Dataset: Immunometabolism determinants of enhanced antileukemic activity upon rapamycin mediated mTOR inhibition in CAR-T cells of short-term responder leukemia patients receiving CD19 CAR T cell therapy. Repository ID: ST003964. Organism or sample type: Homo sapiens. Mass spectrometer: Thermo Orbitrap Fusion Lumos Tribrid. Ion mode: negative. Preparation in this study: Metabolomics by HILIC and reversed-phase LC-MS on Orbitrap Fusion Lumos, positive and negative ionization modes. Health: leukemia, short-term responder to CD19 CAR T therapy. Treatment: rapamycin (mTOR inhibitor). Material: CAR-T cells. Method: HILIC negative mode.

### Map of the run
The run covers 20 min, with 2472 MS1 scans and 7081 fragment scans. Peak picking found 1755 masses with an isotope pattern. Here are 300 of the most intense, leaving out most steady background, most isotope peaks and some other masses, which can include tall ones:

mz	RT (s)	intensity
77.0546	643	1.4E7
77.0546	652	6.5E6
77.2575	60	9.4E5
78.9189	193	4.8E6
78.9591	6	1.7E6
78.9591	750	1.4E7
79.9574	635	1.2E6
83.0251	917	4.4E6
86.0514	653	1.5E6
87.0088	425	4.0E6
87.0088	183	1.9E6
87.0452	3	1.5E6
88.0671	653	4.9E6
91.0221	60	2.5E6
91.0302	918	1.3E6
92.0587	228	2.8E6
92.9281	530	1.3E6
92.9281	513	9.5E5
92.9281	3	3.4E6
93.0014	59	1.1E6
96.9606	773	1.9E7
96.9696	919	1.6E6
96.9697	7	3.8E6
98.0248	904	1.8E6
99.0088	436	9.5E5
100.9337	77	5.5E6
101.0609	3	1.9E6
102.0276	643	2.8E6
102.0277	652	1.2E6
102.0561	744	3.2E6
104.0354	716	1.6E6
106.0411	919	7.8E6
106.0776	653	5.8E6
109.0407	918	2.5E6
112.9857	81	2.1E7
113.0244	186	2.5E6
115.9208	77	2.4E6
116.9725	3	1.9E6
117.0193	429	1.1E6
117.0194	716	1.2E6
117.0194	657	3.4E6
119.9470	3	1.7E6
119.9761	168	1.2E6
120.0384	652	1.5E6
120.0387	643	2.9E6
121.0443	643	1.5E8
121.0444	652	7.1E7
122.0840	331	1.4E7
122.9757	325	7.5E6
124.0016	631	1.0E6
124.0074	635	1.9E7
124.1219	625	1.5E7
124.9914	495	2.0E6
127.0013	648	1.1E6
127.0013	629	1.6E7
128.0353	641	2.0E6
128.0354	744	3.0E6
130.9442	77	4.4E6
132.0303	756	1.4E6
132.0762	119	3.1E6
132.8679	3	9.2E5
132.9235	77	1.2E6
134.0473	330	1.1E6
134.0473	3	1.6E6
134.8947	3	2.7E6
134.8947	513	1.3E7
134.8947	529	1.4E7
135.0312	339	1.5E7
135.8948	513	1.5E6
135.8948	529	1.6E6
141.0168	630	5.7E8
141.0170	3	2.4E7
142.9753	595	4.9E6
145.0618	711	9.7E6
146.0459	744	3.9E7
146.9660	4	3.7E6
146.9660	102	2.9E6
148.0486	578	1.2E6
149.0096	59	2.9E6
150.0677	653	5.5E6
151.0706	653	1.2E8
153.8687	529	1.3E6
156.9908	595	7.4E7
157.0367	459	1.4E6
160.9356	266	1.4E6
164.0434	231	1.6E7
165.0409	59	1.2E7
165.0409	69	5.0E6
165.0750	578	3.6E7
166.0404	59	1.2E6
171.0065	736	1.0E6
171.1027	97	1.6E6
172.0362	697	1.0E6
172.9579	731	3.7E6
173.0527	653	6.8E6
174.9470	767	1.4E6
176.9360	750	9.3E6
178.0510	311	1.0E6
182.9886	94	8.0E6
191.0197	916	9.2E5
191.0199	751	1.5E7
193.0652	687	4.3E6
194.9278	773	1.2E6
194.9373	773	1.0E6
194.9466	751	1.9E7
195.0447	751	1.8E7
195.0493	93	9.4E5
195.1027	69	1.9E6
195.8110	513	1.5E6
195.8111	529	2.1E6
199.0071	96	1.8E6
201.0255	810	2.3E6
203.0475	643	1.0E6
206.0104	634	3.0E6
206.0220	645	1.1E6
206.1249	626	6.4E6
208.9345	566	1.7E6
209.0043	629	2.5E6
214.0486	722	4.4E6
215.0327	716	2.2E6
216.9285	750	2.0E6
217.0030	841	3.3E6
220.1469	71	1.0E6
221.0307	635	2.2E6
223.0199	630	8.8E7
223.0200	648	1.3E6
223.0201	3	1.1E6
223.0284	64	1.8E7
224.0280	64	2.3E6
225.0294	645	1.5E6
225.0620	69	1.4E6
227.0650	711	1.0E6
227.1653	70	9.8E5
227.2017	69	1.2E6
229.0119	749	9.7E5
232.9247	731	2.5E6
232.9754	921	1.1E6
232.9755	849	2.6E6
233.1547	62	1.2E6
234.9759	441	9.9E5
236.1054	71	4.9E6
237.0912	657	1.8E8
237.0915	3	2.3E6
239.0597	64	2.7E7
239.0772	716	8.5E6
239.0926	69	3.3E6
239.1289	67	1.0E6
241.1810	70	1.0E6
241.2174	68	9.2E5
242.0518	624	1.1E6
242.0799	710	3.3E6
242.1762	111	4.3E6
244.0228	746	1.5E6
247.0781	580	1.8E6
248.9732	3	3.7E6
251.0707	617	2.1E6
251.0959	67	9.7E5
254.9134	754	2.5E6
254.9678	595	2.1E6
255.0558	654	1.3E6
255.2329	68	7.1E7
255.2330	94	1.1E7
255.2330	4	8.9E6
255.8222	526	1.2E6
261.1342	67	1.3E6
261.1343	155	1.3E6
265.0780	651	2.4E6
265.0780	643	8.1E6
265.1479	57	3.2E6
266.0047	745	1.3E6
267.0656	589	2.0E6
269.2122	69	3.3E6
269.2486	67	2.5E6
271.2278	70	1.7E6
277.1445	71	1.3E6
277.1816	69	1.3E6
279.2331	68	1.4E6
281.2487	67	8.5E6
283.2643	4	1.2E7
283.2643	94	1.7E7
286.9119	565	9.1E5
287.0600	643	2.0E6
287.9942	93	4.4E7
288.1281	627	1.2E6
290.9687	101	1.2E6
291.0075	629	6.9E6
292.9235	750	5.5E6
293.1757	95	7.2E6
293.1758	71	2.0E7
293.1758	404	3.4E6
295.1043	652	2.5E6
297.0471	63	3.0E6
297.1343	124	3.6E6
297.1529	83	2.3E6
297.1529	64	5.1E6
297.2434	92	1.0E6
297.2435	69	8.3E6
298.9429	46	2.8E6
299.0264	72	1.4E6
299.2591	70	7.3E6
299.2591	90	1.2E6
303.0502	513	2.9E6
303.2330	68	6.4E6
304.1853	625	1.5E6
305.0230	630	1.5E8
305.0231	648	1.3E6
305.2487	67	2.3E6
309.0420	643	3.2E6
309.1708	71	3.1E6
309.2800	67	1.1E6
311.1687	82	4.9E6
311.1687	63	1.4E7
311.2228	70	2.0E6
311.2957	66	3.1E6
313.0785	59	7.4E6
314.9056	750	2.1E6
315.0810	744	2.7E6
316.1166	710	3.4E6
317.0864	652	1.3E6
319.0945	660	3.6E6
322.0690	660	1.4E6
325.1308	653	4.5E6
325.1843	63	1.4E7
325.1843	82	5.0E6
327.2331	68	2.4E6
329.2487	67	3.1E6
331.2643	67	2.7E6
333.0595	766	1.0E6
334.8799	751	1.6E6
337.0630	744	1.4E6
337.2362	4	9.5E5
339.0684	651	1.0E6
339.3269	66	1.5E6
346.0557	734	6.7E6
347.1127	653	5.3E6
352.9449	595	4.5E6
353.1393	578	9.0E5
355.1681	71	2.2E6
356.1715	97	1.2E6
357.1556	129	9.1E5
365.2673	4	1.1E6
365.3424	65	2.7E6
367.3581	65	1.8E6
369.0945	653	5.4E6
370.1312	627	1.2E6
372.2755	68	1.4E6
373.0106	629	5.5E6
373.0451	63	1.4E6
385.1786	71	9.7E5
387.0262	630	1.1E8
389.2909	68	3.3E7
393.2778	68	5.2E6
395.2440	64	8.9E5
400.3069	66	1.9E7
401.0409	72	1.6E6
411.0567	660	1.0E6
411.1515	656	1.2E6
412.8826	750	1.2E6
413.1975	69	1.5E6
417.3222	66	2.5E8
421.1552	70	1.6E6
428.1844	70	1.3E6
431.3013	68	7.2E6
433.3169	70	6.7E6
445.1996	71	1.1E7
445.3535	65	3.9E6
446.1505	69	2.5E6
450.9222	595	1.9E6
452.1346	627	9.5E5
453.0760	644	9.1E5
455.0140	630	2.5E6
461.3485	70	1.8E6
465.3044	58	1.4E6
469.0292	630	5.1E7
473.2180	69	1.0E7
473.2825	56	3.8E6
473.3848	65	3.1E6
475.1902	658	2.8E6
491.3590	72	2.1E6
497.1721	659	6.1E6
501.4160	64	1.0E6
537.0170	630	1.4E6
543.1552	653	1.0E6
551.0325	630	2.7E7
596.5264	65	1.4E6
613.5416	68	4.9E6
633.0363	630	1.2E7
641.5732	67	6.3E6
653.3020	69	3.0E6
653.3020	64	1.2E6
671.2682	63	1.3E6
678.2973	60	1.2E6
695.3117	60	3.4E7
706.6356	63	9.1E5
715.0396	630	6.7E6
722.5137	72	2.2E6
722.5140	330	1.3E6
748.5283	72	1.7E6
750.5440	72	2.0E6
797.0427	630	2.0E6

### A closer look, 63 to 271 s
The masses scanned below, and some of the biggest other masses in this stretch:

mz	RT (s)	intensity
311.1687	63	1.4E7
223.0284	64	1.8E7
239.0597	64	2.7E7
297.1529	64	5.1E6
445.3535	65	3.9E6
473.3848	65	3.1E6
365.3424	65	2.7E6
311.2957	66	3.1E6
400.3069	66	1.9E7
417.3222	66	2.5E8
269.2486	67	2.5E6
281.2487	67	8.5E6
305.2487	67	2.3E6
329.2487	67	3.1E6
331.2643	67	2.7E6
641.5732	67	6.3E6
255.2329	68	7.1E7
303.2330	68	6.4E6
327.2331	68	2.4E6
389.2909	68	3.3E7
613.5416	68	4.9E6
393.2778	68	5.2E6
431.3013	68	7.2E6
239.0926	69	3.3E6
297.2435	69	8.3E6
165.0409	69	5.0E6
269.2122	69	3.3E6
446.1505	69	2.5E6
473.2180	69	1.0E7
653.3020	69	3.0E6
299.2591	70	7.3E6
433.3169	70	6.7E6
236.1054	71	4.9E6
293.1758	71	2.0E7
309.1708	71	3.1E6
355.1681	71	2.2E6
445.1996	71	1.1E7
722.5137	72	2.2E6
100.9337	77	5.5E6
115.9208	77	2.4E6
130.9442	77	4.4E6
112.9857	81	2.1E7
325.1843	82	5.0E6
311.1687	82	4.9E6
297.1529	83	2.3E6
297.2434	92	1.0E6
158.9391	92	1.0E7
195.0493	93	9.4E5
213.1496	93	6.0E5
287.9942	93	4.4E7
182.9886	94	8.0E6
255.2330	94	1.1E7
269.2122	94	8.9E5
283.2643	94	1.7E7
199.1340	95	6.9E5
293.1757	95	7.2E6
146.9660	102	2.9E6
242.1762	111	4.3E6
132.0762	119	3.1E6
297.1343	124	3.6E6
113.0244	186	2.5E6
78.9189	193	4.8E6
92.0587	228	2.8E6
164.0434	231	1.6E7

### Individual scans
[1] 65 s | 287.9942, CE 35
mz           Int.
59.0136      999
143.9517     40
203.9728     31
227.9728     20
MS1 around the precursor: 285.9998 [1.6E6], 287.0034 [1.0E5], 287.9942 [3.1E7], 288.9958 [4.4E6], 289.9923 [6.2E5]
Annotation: Candidate ion formulas, none certain: C8H8N3O5P2-, score 0.23. Small ions: 59.0136 C2H3O2-.

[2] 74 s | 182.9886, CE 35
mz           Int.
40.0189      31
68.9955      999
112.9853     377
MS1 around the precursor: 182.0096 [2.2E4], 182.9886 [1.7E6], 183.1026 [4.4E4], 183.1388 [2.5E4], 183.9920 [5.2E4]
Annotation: The ion is C3HF6O2-. This scan alone may not settle the call.
Assigned peaks:
  68.9955 = CF3- (C2HF3O2 lost)
  112.9853 = C2F3O2- (CHF3 lost)

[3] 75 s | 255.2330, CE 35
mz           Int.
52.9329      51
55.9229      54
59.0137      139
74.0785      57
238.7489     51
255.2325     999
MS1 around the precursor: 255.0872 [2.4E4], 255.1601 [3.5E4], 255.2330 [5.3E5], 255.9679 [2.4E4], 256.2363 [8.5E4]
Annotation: The ion is C16H31O2-.

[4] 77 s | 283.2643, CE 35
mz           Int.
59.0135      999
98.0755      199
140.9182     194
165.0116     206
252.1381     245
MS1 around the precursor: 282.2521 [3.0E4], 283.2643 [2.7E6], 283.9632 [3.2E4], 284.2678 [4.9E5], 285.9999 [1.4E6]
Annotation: Likely formula C18H36O2 ([M-H]-, ion C18H35O2-).
Assigned peaks:
  59.0135 = C2H3O2-
Ranked candidates for C18H36O2 [M-H]-:
  Palmityl acetate, CCCCCCCCCCCCCCCCOC(C)=O (0.32)
  something else (0.68)

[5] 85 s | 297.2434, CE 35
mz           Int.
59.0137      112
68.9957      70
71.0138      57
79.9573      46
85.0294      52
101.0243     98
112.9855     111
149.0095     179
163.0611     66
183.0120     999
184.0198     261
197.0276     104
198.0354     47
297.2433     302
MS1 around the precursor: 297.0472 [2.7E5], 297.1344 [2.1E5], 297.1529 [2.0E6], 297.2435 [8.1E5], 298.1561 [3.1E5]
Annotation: The ion is C18H33O3-. Some main peaks are unassigned, so the spectrum may be mixed. The spectrum may be mixed.

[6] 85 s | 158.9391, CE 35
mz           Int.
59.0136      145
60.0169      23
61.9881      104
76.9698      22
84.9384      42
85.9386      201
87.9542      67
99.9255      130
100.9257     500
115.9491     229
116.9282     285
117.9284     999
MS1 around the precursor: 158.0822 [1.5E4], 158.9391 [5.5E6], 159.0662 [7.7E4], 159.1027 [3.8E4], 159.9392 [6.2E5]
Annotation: Likely inorganic or metal-containing ion.

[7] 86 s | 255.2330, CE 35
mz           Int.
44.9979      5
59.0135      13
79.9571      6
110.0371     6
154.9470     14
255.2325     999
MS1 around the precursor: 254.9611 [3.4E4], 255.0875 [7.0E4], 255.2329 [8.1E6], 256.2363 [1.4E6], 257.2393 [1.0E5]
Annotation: Best ion formula, uncertain: C16H31O2-.

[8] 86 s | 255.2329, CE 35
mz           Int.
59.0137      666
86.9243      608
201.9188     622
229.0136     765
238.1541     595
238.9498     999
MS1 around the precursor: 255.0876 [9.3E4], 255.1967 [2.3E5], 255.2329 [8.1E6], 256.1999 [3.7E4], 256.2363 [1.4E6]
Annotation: Likely formula C16H32O2 ([M-H]-, ion C16H31O2-). Some main peaks are unassigned, so the spectrum may be mixed.

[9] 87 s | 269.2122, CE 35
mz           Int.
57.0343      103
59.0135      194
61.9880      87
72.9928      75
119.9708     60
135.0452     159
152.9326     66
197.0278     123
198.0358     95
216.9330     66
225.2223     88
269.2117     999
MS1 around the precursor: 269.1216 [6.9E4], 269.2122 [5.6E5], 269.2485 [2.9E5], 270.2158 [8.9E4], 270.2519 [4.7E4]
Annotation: Best ion formula, uncertain: C16H29O3-.

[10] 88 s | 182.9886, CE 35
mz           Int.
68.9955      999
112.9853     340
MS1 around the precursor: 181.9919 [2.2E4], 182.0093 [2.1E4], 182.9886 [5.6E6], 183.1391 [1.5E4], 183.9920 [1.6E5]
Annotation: The ion is C3HF6O2-. This scan alone may not settle the call.
Assigned peaks:
  68.9955 = CF3- (C2HF3O2 lost)
  112.9853 = C2F3O2- (CHF3 lost)

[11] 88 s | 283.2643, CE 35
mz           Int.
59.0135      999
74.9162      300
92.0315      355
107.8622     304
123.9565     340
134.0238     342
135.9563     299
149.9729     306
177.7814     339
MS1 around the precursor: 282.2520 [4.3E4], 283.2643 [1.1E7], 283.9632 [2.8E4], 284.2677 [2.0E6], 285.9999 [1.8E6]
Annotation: Likely formula C18H36O2 ([M-H]-, ion C18H35O2-). Some main peaks are unassigned, so the spectrum may be mixed.

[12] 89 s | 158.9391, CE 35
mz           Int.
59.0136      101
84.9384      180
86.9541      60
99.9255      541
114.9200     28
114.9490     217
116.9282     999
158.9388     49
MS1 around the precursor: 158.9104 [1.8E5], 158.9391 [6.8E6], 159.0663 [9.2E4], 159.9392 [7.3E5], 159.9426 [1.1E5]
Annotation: Likely inorganic or metal-containing ion.

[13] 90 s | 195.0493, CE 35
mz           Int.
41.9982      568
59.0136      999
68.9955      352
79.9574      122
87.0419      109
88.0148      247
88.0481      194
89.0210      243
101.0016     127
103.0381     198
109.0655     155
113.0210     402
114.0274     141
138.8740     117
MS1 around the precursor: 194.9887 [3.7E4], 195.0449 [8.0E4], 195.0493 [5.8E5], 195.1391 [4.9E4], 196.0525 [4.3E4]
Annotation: Small ions: 109.0655 C7H9O-, 59.0136 C2H3O2-.

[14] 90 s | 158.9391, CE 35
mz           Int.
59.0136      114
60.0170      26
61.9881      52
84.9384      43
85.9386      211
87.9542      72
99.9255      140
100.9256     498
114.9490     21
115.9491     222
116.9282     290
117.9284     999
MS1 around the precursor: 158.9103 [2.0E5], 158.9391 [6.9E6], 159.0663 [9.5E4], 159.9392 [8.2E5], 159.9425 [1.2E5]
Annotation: Likely inorganic or metal-containing ion.

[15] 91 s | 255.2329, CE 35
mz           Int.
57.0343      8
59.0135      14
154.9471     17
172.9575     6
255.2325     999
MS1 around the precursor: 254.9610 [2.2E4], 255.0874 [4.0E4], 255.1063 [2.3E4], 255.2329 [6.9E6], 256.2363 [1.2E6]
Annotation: Likely formula C16H32O2 ([M-H]-, ion C16H31O2-).

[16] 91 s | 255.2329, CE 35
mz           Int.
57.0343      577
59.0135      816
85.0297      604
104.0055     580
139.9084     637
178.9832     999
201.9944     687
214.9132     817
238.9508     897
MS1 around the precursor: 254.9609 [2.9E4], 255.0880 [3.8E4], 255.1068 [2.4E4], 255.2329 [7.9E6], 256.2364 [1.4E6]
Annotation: Best ion formula, uncertain: C16H31O2-. Some main peaks are unassigned, so the spectrum may be mixed.

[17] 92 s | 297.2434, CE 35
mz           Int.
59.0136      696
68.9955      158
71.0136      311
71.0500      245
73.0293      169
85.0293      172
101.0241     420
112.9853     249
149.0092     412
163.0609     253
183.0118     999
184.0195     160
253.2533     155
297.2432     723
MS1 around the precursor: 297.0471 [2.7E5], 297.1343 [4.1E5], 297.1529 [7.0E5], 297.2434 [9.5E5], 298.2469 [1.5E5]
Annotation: Likely formula C18H34O3 ([M-H]-, ion C18H33O3-). The spectrum may be mixed.
Assigned peaks:
  59.0136 = C2H3O2-
  71.0136 = C3H3O2-
  71.0500 = C4H7O-
  73.0293 = C3H5O2-
  85.0293 = C4H5O2-
  101.0241 = C4H5O3- (C14H28 lost)
  253.2533 = C17H33O- (CO2 lost)
  297.2432 = precursor

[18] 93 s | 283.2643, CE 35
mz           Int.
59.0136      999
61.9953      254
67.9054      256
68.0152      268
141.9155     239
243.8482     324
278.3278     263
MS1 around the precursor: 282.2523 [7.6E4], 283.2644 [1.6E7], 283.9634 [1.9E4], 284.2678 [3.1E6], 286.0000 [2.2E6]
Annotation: Likely formula C18H36O2 ([M-H]-, ion C18H35O2-). Some main peaks are unassigned, so the spectrum may be mixed.

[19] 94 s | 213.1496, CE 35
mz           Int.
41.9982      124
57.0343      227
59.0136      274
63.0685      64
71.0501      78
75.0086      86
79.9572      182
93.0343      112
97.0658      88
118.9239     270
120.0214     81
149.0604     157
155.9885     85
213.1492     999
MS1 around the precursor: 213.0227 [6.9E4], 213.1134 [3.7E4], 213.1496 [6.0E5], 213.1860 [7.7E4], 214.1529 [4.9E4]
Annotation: Best ion formula, uncertain: C12H21O3-.

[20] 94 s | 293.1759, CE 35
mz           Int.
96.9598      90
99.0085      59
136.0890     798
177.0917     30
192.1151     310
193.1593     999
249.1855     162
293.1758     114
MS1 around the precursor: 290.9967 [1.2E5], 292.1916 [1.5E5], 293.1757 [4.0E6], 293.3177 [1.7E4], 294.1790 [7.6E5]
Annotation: The ion is C17H25O4-.
Assigned peaks:
  99.0085 = C4H3O3- (C13H22O lost)
  136.0890 = C9H12O-•
  192.1151 = C12H16O2-•
  193.1593 = C13H21O- (C4H4O3 lost)
  249.1855 = C16H25O2- (CO2 lost)
  293.1758 = precursor

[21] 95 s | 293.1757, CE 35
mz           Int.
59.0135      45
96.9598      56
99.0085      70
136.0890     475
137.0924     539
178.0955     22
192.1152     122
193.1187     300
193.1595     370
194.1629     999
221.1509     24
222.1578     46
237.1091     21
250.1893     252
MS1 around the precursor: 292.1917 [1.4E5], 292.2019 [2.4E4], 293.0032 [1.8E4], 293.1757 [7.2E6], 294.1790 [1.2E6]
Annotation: Best ion formula, uncertain: C17H25O4-. Some main peaks are unassigned, so the spectrum may be mixed.

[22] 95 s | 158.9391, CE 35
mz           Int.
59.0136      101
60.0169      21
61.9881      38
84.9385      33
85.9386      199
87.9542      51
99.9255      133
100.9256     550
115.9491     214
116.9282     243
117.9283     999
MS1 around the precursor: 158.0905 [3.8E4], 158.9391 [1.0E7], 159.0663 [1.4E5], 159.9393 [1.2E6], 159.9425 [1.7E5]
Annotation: Likely inorganic or metal-containing ion.

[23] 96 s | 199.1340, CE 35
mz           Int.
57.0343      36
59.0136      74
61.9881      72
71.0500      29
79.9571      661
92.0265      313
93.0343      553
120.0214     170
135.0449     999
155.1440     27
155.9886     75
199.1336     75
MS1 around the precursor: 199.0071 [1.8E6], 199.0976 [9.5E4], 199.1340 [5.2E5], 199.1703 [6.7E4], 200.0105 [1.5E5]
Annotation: Small ions: 59.0136 C2H3O2-. The spectrum may be mixed.

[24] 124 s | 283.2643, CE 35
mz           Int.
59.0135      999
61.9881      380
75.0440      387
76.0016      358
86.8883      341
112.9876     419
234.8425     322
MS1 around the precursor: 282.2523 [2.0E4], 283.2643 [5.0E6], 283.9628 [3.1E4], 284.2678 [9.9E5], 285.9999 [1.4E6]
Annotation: The ion is C18H35O2-. Some main peaks are unassigned, so the spectrum may be mixed.

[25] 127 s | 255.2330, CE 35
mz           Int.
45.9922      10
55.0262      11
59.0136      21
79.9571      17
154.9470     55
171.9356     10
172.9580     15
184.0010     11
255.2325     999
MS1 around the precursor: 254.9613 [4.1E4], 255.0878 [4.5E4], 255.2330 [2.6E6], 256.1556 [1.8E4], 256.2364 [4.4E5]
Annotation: The ion is C16H31O2-. This scan alone may not settle the call.

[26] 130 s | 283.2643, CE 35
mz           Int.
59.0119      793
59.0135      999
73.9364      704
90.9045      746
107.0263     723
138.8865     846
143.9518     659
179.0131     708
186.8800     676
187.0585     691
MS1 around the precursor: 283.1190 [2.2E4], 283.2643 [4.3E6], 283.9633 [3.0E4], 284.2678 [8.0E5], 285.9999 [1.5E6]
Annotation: Likely formula C18H36O2 ([M-H]-, ion C18H35O2-). Some main peaks are unassigned, so the spectrum may be mixed.

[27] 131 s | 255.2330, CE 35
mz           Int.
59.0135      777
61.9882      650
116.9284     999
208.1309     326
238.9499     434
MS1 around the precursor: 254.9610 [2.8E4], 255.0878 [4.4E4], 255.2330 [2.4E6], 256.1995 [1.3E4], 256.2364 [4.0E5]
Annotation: The ion is C16H31O2-. Some main peaks are unassigned, so the spectrum may be mixed.

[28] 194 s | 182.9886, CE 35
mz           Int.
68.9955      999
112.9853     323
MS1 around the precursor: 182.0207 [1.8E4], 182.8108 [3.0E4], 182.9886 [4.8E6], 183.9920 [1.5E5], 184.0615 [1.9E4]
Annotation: The ion is C3HF6O2-. This scan alone may not settle the call.
Assigned peaks:
  68.9955 = CF3- (C2HF3O2 lost)
  112.9853 = C2F3O2- (CHF3 lost)

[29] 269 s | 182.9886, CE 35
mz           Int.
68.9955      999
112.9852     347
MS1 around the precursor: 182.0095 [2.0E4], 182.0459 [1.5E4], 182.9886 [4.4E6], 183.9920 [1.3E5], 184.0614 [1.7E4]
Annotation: The ion is C3HF6O2-. This scan alone may not settle the call.
Assigned peaks:
  68.9955 = CF3- (C2HF3O2 lost)
  112.9852 = C2F3O2- (CHF3 lost)

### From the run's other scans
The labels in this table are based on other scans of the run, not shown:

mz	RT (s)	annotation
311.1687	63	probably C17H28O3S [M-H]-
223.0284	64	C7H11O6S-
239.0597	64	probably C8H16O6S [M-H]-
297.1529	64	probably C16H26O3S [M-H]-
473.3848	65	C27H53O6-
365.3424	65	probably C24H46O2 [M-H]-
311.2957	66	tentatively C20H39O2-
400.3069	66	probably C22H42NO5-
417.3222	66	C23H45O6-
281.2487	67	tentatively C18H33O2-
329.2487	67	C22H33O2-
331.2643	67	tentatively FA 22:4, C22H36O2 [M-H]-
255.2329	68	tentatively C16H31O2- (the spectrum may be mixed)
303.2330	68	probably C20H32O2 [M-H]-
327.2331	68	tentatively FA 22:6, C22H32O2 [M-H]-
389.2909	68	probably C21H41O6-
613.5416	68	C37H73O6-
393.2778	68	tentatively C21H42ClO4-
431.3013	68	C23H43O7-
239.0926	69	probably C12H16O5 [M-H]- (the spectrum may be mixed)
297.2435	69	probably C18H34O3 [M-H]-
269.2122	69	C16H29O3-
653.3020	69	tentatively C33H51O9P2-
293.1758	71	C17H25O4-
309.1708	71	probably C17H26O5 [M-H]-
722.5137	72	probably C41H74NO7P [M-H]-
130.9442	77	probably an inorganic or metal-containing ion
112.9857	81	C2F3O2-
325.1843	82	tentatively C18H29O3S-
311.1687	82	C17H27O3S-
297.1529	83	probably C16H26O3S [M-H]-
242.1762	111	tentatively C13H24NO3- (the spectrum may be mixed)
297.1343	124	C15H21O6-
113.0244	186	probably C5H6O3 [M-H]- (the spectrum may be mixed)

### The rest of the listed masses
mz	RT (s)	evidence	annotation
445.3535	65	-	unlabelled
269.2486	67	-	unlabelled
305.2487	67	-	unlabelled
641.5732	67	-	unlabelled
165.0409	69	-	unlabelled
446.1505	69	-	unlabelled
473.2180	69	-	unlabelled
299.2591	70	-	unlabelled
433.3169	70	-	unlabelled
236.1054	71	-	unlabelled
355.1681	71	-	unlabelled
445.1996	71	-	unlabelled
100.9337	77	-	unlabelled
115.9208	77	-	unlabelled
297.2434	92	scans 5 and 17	probably C18H34O3 [M-H]- (the spectrum may be mixed)
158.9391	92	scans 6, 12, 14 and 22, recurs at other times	probably an inorganic or metal-containing ion (perhaps background, or a peak's tail)
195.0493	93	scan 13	unlabelled
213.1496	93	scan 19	tentatively C12H21O3-
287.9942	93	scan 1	unlabelled
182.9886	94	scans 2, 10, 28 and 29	probably C3HF6O2-
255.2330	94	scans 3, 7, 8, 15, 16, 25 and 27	probably C16H32O2 [M-H]- (the spectrum may be mixed)
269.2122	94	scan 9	tentatively C16H29O3-
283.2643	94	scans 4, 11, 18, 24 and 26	probably C18H36O2 [M-H]-
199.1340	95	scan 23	unlabelled
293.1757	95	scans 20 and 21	C17H25O4-
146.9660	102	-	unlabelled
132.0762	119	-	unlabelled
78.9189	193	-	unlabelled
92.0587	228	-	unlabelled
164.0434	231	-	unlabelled